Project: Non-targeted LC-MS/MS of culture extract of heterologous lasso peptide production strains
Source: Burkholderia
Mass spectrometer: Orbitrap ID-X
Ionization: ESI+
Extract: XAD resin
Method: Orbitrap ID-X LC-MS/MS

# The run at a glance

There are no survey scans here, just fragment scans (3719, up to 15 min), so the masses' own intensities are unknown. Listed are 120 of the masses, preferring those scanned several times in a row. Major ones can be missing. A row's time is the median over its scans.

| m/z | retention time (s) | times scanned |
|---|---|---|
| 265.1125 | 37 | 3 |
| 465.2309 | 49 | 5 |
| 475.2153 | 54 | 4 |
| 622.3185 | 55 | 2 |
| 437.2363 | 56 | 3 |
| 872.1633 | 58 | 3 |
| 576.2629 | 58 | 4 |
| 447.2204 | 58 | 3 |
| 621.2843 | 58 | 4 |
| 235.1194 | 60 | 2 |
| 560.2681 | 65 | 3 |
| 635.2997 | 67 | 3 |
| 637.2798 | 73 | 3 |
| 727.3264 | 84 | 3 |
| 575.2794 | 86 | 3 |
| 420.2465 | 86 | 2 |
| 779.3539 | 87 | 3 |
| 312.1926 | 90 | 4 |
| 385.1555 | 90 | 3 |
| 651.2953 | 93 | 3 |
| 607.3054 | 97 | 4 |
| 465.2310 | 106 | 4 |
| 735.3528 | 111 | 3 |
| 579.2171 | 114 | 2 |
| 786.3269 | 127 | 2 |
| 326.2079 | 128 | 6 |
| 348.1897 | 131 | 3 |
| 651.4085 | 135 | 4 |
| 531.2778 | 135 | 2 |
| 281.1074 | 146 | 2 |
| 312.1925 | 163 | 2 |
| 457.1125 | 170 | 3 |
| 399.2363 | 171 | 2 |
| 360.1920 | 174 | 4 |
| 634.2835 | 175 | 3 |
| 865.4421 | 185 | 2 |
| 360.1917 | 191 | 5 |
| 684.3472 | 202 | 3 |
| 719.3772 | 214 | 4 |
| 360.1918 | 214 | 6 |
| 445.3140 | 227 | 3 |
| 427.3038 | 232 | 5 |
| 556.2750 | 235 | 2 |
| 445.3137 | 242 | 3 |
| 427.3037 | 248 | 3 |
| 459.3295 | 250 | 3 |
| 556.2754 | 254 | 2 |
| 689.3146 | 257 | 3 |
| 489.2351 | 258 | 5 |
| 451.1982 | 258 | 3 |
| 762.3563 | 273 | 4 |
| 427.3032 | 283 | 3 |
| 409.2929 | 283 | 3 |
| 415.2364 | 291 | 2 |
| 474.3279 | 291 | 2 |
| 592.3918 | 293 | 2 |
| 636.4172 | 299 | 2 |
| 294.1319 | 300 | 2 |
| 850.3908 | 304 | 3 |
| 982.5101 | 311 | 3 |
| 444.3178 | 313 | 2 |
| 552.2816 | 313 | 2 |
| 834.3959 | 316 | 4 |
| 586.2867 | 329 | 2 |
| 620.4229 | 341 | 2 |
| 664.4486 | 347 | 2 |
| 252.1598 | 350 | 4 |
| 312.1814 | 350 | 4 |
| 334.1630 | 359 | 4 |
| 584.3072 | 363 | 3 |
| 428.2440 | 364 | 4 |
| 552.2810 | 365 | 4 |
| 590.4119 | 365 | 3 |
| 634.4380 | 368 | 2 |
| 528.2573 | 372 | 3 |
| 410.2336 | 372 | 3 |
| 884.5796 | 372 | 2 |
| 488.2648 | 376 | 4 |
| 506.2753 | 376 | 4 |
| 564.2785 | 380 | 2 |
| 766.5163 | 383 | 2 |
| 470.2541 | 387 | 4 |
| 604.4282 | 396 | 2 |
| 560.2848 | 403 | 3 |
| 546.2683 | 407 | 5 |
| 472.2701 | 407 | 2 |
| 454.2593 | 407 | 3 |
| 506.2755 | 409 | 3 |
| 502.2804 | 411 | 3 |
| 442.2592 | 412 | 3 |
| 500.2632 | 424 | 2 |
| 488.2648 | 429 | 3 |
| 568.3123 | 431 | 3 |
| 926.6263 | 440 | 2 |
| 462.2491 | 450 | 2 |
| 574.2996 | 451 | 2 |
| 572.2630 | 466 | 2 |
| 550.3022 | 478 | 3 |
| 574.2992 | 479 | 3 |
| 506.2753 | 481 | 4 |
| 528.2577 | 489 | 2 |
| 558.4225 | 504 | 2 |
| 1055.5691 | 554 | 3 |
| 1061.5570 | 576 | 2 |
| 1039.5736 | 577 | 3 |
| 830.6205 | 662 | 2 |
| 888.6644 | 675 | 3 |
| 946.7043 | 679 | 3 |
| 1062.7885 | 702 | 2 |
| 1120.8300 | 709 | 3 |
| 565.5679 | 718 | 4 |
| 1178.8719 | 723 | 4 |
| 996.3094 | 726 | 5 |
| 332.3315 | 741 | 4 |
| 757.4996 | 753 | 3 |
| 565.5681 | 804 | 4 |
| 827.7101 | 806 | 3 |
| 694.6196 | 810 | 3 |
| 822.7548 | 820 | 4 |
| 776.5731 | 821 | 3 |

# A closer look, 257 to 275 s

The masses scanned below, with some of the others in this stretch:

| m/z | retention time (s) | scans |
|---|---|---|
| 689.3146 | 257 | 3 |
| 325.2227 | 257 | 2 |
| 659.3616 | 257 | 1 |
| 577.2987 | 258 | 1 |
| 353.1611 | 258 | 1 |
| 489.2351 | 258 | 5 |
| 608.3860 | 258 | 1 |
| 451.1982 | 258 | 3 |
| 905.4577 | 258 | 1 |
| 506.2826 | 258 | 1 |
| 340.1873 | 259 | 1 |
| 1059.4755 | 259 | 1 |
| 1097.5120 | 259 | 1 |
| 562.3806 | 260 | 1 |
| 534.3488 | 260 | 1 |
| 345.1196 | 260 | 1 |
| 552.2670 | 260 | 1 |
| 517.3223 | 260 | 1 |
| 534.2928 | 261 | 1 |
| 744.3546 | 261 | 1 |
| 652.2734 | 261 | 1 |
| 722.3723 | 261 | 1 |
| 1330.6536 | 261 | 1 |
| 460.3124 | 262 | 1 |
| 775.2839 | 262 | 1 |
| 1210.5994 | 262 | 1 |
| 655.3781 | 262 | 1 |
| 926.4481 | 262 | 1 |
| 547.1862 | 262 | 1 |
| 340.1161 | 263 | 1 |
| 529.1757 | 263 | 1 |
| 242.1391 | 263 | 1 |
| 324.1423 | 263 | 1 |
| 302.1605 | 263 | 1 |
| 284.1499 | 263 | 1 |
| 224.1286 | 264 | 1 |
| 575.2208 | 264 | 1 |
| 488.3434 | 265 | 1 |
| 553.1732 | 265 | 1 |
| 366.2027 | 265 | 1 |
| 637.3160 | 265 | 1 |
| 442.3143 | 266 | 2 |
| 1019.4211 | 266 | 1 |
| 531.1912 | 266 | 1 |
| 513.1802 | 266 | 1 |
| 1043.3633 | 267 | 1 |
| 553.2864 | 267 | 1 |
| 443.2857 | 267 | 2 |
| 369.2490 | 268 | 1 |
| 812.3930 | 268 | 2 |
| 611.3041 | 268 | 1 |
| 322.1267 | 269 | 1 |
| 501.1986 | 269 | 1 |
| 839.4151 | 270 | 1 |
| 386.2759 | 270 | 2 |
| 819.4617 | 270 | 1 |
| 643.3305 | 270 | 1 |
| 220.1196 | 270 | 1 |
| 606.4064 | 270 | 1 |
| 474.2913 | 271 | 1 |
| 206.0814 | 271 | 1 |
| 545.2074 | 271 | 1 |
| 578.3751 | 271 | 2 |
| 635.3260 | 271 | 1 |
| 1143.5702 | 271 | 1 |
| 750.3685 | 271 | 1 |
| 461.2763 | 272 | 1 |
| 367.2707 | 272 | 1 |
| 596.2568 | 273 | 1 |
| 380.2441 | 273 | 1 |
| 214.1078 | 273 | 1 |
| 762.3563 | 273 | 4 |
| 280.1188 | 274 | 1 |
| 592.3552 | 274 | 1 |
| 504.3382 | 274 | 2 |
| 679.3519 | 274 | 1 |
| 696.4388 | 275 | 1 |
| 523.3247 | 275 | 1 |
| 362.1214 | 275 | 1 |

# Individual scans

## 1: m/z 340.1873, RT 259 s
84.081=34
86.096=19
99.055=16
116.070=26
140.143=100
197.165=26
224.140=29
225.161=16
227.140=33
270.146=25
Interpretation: Tentative composition C16H26N3O5+. Confidence 0.72.
Peaks: 84.081 C5H10N+; 86.096 C5H12N+; 99.055 C4H7N2O+; 116.070 C5H10NO2+; 140.143 C9H18N+; 197.165 C11H21N2O+; 224.140 C11H18N3O2+; 225.161 C12H21N2O2+; 227.140 C11H19N2O3+; 270.146 C12H20N3O4+

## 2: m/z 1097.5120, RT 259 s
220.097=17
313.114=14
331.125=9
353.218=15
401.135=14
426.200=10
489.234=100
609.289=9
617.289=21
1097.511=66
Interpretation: Ion C56H70N10NaO12+, likely [2M+Na]+ of C28H35N5O6; structure open. Another ion of the same compound would help confirm this. Confidence 0.78.
Peaks: 220.097 C12H14NO3+; 1097.511 C56H70N10NaO12+ (precursor)

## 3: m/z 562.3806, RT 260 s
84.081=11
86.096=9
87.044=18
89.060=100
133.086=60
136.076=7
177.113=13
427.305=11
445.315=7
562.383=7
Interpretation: Ion C25H56NO12+, likely [M+NH4]+ of C25H52O12; structure open. Confidence 0.89. Likely class: Organooxygen compounds. This scan alone may not settle the call.
Peaks: 87.044 C4H7O2+; 89.060 C4H9O2+; 177.113 C8H17O4+; 427.305 C24H43O6+; 445.315 C24H45O7+; 562.383 C25H56NO12+ (precursor)
Structure candidates for C25H52O12 [M+NH4]+, most likely first: CC(C)OCCOCCOCCOCCOCCOCCOCCOCCOCCOCCOCCO 4%; CCOCCOCCOCCOCCOCCOCCOCCOCCOCCOCCOCCOC 4%; CC(COCCOCCOCCOCCOCCO)OCC(C)OCC(C)OCCOCCOCCO (in silico) 3%; none of these 89%

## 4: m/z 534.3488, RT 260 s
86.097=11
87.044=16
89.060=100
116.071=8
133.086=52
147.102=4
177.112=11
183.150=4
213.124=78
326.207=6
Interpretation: Ion C23H52NO12+, likely [M+NH4]+ of C23H48O12; structure open. Confidence 0.94. Likely class: Organooxygen compounds.
Peaks: 87.044 C4H7O2+; 89.060 C4H9O2+; 177.112 C8H17O4+

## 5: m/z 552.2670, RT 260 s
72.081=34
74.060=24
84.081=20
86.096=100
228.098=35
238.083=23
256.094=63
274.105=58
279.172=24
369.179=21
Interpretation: Tentative composition C25H38N5O9+. Confidence 0.57.
Peaks: 72.081 C4H10N+; 74.060 C3H8NO+; 84.081 C5H10N+; 86.096 C5H12N+; 228.098 C9H14N3O4+; 238.083 C10H12N3O4+; 256.094 C10H14N3O5+; 274.105 C12H18O7+•
Structure candidates for C25H37N5O9 [M+H]+, most likely first: CCC(C)C(NC(=O)C(NC(=O)C(CC(=O)O)NC(=O)CN)C(C)O)C(=O)NC(Cc1ccccc1)C(=O)O (in silico) 11%; none of these 89%

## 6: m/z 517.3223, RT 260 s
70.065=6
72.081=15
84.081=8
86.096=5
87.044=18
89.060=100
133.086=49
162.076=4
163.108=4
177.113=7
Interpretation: Appears at about the same time as scan 4, and the two masses fit one molecule, C23H48O12, as [M+NH4]+ there and [M+H]+ here. So this ion is probably C23H49O12+.
Peaks: 87.044 C4H7O2+; 89.060 C4H9O2+; 177.113 C8H17O4+

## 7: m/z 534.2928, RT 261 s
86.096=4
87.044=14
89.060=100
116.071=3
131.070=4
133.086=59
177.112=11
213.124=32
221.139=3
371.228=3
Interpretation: Tentatively CC(NC(=O)C(NC(=O)C(N)C(C)O)C(C)C)C(=O)N1CCCC1C(=O)NC(Cc1ccccc1)C(=O)O or a related isomer (C26H39N5O7, [M+H]+). This scan alone may not settle the call. Confidence 0.59.
Peaks: 86.096 C5H12N+; 87.044 C4H7O2+; 213.124 C10H17N2O3+

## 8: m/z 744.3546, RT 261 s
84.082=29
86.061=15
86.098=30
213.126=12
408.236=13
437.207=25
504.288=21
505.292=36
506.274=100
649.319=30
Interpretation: Ion C33H51N7NaO11+, likely [M+Na]+ of C33H51N7O11; structure open. Another ion of the same compound would help confirm this. Confidence 0.86.
Peaks: 84.082 C5H10N+; 437.207 C25H29N2O5+

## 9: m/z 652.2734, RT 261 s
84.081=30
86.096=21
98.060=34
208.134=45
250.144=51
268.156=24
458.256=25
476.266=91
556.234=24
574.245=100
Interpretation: Low-mass fragments fit 98.060 C5H8NO+, 86.096 C5H12N+, 84.081 C5H10N+. Commonly read as 86.096 (leucine or isoleucine immonium), 84.081 (lysine or pipecolate immonium), though other structures fit.

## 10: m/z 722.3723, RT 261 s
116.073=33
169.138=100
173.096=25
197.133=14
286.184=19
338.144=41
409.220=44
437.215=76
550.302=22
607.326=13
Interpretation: Elutes with scan 8, and the two masses fit one molecule, C33H51N7O11, as [M+Na]+ there and [M+H]+ here. The ion is then C33H52N7O11+.
Peaks: 173.096 C12H13O+; 197.133 C15H17+; 286.184 C7H24N7O5+; 437.215 C19H29N6O6+; 607.326 C32H43N6O6+

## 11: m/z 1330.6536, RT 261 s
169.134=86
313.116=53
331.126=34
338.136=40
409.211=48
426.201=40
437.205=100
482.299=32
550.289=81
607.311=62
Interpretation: Low-mass fragments fit 169.134 C9H17N2O+.

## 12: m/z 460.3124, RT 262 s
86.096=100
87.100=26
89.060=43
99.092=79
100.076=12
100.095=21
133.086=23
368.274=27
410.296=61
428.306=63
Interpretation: Tentative composition C20H46NO10+. This scan alone may not settle the call.

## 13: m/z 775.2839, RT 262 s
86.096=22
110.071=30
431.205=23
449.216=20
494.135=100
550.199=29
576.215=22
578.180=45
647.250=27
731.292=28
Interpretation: Losses from the precursor: CO2 to 731.292. Low-mass fragments fit 110.071 C5H8N3+, 86.096 C5H12N+. Commonly read as 110.071 (histidine immonium), 86.096 (leucine or isoleucine immonium), though other structures fit.

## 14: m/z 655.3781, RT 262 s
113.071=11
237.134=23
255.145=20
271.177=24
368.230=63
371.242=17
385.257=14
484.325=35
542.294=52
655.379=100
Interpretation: Low-mass fragments fit 113.071 C5H9N2O+.

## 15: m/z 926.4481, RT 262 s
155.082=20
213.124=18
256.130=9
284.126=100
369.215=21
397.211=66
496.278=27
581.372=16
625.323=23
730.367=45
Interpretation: Tentative composition C40H64N9O16+. Confidence 0.56.
Peaks: 155.082 C7H11N2O2+; 213.124 C10H17N2O3+; 284.126 C13H14N7O+

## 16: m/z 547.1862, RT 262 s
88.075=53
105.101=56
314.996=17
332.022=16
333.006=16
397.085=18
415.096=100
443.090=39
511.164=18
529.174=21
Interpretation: Losses from the precursor: H2O to 529.174, 2 H2O to 511.164.

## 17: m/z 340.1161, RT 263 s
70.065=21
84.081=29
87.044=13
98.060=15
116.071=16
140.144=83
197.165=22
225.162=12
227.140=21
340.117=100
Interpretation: Ion C14H23KNO6+, likely [M+K]+ of C14H23NO6; structure open. Another ion of the same compound would help confirm this. Confidence 0.76.
Peaks: 70.065 C4H8N+; 84.081 C5H10N+; 87.044 C4H7O2+; 98.060 C5H8NO+; 116.071 C5H10NO2+; 140.144 C9H18N+; 340.117 C14H23KNO6+ (precursor)

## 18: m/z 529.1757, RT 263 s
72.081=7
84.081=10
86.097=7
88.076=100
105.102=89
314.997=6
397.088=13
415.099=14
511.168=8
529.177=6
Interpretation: Low-mass fragments fit 105.102 C4H13N2O+, 88.076 C4H10NO+, 86.097 C5H12N+, 84.081 C5H10N+, 72.081 C4H10N+. Formula candidates: C33H25N2O5+, score 0.41; C25H29N4O7S+, score 0.08.

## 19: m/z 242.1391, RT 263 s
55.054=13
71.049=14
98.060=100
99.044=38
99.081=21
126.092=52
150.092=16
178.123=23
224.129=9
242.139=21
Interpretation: The ion is C12H20NO4+. Confidence 1.00.
Peaks: 55.054 C4H7+; 71.049 C4H7O+; 98.060 C5H8NO+; 99.044 C5H7O2+; 99.081 C6H11O+; 126.092 C7H12NO+; 150.092 C9H12NO+; 178.123 C11H16NO+; 224.129 C12H18NO3+; 242.139 C12H20NO4+ (precursor)

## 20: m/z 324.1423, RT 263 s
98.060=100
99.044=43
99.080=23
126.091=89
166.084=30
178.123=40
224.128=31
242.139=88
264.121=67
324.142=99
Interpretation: Elutes with scan 17, and together they fit one molecule, C14H23NO6, as [M+K]+ there and [M+Na]+ here. The ion is then C14H23NNaO6+.
Peaks: 98.060 C5H8NO+; 99.044 C5H7O2+; 99.080 C6H11O+; 126.091 C7H12NO+; 166.084 C7H13NNaO2+; 178.123 C11H16NO+; 224.128 C12H18NO3+; 242.139 C12H20NO4+; 264.121 C12H19NNaO4+; 324.142 C14H23NNaO6+ (precursor)

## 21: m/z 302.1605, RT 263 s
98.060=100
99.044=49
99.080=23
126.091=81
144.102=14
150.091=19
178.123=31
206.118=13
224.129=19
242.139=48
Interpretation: Appears at about the same time as scan 17, and the two masses fit one molecule, C14H23NO6, as [M+K]+ there and [M+H]+ here. So this ion is probably C14H24NO6+.
Peaks: 98.060 C5H8NO+; 99.044 C5H7O2+; 99.080 C6H11O+; 126.091 C7H12NO+; 144.102 C7H14NO2+; 150.091 C9H12NO+; 178.123 C11H16NO+; 206.118 C12H16NO2+; 224.129 C12H18NO3+; 242.139 C12H20NO4+

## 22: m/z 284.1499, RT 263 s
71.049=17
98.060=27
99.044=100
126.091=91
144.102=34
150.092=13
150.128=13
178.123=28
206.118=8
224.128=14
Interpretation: The ion is C14H22NO5+. Confidence 0.94.
Peaks: 71.049 C4H7O+; 98.060 C5H8NO+; 99.044 C5H7O2+; 126.091 C7H12NO+; 144.102 C7H14NO2+; 150.092 C9H12NO+; 150.128 C10H16N+; 178.123 C11H16NO+; 206.118 C12H16NO2+; 224.128 C12H18NO3+

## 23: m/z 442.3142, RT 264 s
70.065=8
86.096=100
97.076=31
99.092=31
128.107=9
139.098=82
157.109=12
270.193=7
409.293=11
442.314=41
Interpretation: Tentative composition C20H40N7O4+. Confidence 0.53.
Peaks: 70.065 C4H8N+; 86.096 C5H12N+; 97.076 C5H9N2+; 99.092 C5H11N2+; 128.107 C7H14NO+; 139.098 C6H11N4+; 157.109 C6H13N4O+; 270.193 C12H24N5O2+; 442.314 C20H40N7O4+ (precursor)

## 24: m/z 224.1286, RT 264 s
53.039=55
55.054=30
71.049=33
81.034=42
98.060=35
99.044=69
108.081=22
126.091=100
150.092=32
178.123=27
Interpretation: The ion is C12H18NO3+. Confidence 0.99.
Peaks: 53.039 C4H5+; 55.054 C4H7+; 71.049 C4H7O+; 81.034 C5H5O+; 98.060 C5H8NO+; 99.044 C5H7O2+; 108.081 C7H10N+; 126.091 C7H12NO+; 150.092 C9H12NO+; 178.123 C11H16NO+

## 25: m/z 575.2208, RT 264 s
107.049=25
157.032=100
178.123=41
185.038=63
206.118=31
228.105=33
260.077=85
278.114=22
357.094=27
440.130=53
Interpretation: Low-mass fragments fit 107.049 C7H7O+.

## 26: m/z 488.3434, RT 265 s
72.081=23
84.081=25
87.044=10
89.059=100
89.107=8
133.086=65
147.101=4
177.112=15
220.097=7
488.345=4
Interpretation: Tentative composition C22H50NO10+. Confidence 0.72. Likely class: Organooxygen compounds.
Peaks: 87.044 C4H7O2+; 89.059 C4H9O2+; 147.101 C7H15O3+; 177.112 C8H17O4+; 220.097 C12H14NO3+; 488.345 C22H50NO10+ (precursor)

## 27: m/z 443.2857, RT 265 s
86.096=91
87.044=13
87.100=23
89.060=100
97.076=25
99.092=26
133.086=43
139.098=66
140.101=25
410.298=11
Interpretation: Low-mass fragments fit 99.092 C5H11N2+, 97.076 C5H9N2+, 89.060 C4H9O2+, 87.044 C4H7O2+, 86.096 C5H12N+. Commonly read as 89.060 (polyethylene glycol unit), 86.096 (leucine or isoleucine immonium), though other structures fit.

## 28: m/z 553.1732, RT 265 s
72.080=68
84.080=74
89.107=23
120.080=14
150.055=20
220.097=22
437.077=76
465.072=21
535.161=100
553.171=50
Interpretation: Losses from the precursor: H2O to 535.161. Low-mass fragments fit 120.080 C8H10N+, 89.107 C4H13N2+, 84.080 C5H10N+, 72.080 C4H10N+. Commonly read as 84.080 (lysine or pipecolate immonium), though other structures fit. Formula candidates: C30H25N4O7+, score 0.23.

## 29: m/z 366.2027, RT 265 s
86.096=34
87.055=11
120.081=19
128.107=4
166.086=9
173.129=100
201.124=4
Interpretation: Tentatively Ser-Leu-Phe, CC(C)CC(NC(=O)C(N)CO)C(=O)NC(Cc1ccccc1)C(=O)O or a related isomer (C18H27N3O5, [M+H]+). Confidence 0.53. Likely class: Polypeptides.
Peaks: 86.096 C5H12N+; 87.055 C3H7N2O+; 120.081 C8H10N+; 128.107 C7H14NO+; 166.086 C9H12NO2+; 173.129 C8H17N2O2+
Structure candidates for C18H27N3O5 [M+H]+, most likely first: Ser-Leu-Phe, CC(C)CC(NC(=O)C(N)CO)C(=O)NC(Cc1ccccc1)C(=O)O 26%; Ser-Ile-Phe, CCC(C)C(NC(=O)C(N)CO)C(=O)NC(Cc1ccccc1)C(=O)O 7%; none of these 67%

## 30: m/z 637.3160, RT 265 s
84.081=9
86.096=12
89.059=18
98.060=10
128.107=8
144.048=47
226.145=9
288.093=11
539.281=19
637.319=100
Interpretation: Low-mass fragments fit 128.107 C7H14NO+, 98.060 C5H8NO+, 89.059 C4H9O2+, 86.096 C5H12N+, 84.081 C5H10N+. Commonly read as 89.059 (polyethylene glycol unit), 86.096 (leucine or isoleucine immonium), 84.081 (lysine or pipecolate immonium), though other structures fit.

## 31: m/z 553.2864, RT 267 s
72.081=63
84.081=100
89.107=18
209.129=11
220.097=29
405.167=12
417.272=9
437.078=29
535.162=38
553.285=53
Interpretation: Low-mass fragments fit 89.107 C4H13N2+, 84.081 C5H10N+, 72.081 C4H10N+. Commonly read as 84.081 (lysine or pipecolate immonium), though other structures fit.

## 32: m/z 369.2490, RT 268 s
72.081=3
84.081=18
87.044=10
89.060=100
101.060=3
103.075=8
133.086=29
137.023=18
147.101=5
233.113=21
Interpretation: Low-mass fragments fit 103.075 C5H11O2+, 89.060 C4H9O2+, 87.044 C4H7O2+, 84.081 C5H10N+. Commonly read as 89.060 (polyethylene glycol unit), 84.081 (lysine or pipecolate immonium), though other structures fit.

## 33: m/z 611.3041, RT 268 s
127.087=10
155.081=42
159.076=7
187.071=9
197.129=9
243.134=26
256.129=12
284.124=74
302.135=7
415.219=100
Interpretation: Ion C27H43N6O10+, likely [M+H]+ of C27H42N6O10; structure open. Confidence 0.75.
Peaks: 127.087 C6H11N2O+; 155.081 C7H11N2O2+; 159.076 C6H11N2O3+; 187.071 C7H11N2O4+; 197.129 C10H17N2O2+; 243.134 C11H19N2O4+; 256.129 C11H18N3O4+; 284.124 C12H18N3O5+; 302.135 C12H20N3O6+; 415.219 C18H31N4O7+

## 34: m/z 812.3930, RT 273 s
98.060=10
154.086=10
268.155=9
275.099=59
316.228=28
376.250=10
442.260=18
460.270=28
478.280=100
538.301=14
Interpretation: Low-mass fragments fit 154.086 C8H12NO2+, 98.060 C5H8NO+.

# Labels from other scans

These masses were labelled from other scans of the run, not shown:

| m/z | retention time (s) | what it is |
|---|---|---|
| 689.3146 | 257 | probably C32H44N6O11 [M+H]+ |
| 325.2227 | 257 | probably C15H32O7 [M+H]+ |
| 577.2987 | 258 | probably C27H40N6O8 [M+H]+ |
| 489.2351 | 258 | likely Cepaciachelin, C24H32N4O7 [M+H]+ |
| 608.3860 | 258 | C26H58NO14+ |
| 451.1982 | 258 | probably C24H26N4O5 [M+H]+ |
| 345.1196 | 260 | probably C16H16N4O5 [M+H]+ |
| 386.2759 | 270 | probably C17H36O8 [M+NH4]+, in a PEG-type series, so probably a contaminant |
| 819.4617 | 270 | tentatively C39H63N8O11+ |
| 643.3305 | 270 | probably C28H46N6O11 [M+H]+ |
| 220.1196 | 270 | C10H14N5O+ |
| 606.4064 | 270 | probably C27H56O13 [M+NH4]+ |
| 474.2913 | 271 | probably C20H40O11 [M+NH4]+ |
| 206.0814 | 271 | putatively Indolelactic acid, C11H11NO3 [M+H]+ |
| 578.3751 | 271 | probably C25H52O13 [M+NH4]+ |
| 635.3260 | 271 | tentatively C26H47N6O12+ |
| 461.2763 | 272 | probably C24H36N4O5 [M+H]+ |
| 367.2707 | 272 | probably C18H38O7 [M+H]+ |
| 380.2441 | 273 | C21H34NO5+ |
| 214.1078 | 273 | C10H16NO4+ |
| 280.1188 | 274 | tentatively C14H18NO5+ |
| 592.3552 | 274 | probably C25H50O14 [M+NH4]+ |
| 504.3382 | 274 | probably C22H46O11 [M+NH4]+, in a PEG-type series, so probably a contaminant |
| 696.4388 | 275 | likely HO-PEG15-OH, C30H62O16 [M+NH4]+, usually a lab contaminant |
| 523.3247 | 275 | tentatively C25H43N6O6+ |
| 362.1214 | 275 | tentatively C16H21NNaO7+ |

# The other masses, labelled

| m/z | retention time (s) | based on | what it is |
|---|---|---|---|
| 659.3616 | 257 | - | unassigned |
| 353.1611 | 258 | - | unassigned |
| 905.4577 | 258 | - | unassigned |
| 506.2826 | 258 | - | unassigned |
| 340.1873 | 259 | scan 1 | tentatively C16H26N3O5+ |
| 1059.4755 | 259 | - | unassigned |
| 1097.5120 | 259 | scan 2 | probably C28H35N5O6 [2M+Na]+ |
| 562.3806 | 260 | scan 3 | probably C25H52O12 [M+NH4]+ |
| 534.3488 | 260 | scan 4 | probably C23H48O12 [M+NH4]+ |
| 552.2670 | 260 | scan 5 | tentatively C25H38N5O9+ |
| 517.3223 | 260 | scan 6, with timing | probably [M+H]+ of the molecule that gives 534.3488 (C23H48O12) |
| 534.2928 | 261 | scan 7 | tentatively CC(NC(=O)C(NC(=O)C(N)C(C)O)C(C)C)C(=O)N1CCCC1C(=O)NC(Cc1ccccc1)C(=O)O or an isomer, C26H39N5O7 [M+H]+ |
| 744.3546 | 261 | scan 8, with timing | probably [M+Na]+ of the molecule that gives 722.3723 (C33H51N7O11) |
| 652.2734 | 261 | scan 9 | unassigned |
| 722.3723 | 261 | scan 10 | probably C33H51N7O11 [M+H]+ |
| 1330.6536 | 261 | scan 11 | unassigned |
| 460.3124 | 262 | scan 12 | tentatively C20H46NO10+ |
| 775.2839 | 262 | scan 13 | unassigned |
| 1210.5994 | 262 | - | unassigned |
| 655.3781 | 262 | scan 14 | unassigned |
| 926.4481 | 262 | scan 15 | tentatively C40H64N9O16+ |
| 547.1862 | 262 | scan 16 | unassigned |
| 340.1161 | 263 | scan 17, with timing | probably [M+K]+ of the molecule that gives 302.1605 (C14H23NO6) |
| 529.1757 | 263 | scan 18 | unassigned |
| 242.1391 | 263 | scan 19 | C12H20NO4+ |
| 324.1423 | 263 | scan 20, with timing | probably [M+Na]+ of the molecule that gives 302.1605 (C14H23NO6) |
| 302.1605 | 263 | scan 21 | probably C14H23NO6 [M+H]+ |
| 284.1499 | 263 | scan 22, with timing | probably [M+H-H2O]+ of the molecule that gives 302.1605 (C14H23NO6) |
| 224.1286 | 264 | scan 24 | C12H18NO3+ |
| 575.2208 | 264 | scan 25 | unassigned |
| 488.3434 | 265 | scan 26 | tentatively C22H50NO10+ |
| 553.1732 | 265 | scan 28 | unassigned |
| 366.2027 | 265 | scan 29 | tentatively Ser-Leu-Phe or an isomer, C18H27N3O5 [M+H]+ |
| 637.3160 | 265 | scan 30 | unassigned |
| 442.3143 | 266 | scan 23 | tentatively C20H40N7O4+ |
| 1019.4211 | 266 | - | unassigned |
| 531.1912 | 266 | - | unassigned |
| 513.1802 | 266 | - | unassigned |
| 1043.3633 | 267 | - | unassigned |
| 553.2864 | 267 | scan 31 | unassigned |
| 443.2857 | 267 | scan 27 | unassigned |
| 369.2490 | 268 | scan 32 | unassigned |
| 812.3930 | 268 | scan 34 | unassigned |
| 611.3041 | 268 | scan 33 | probably C27H42N6O10 [M+H]+ |
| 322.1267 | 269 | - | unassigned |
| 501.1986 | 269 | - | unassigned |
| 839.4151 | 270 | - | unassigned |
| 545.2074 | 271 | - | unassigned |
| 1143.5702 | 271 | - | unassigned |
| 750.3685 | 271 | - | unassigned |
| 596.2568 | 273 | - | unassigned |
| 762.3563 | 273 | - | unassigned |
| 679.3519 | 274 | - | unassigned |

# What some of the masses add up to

- At 260 s, 2 masses probably come from one molecule, C23H48O12: 534.3488 [M+NH4]+ and 517.3223 [M+H]+.
- At 261 s, 2 masses probably come from one molecule, C33H51N7O11: 722.3723 [M+H]+ and 744.3546 [M+Na]+.
- At 263 s, 4 masses probably come from one molecule, C14H23NO6: 302.1605 [M+H]+, 324.1423 [M+Na]+, 340.1161 [M+K]+ and 284.1499 [M+H-H2O]+.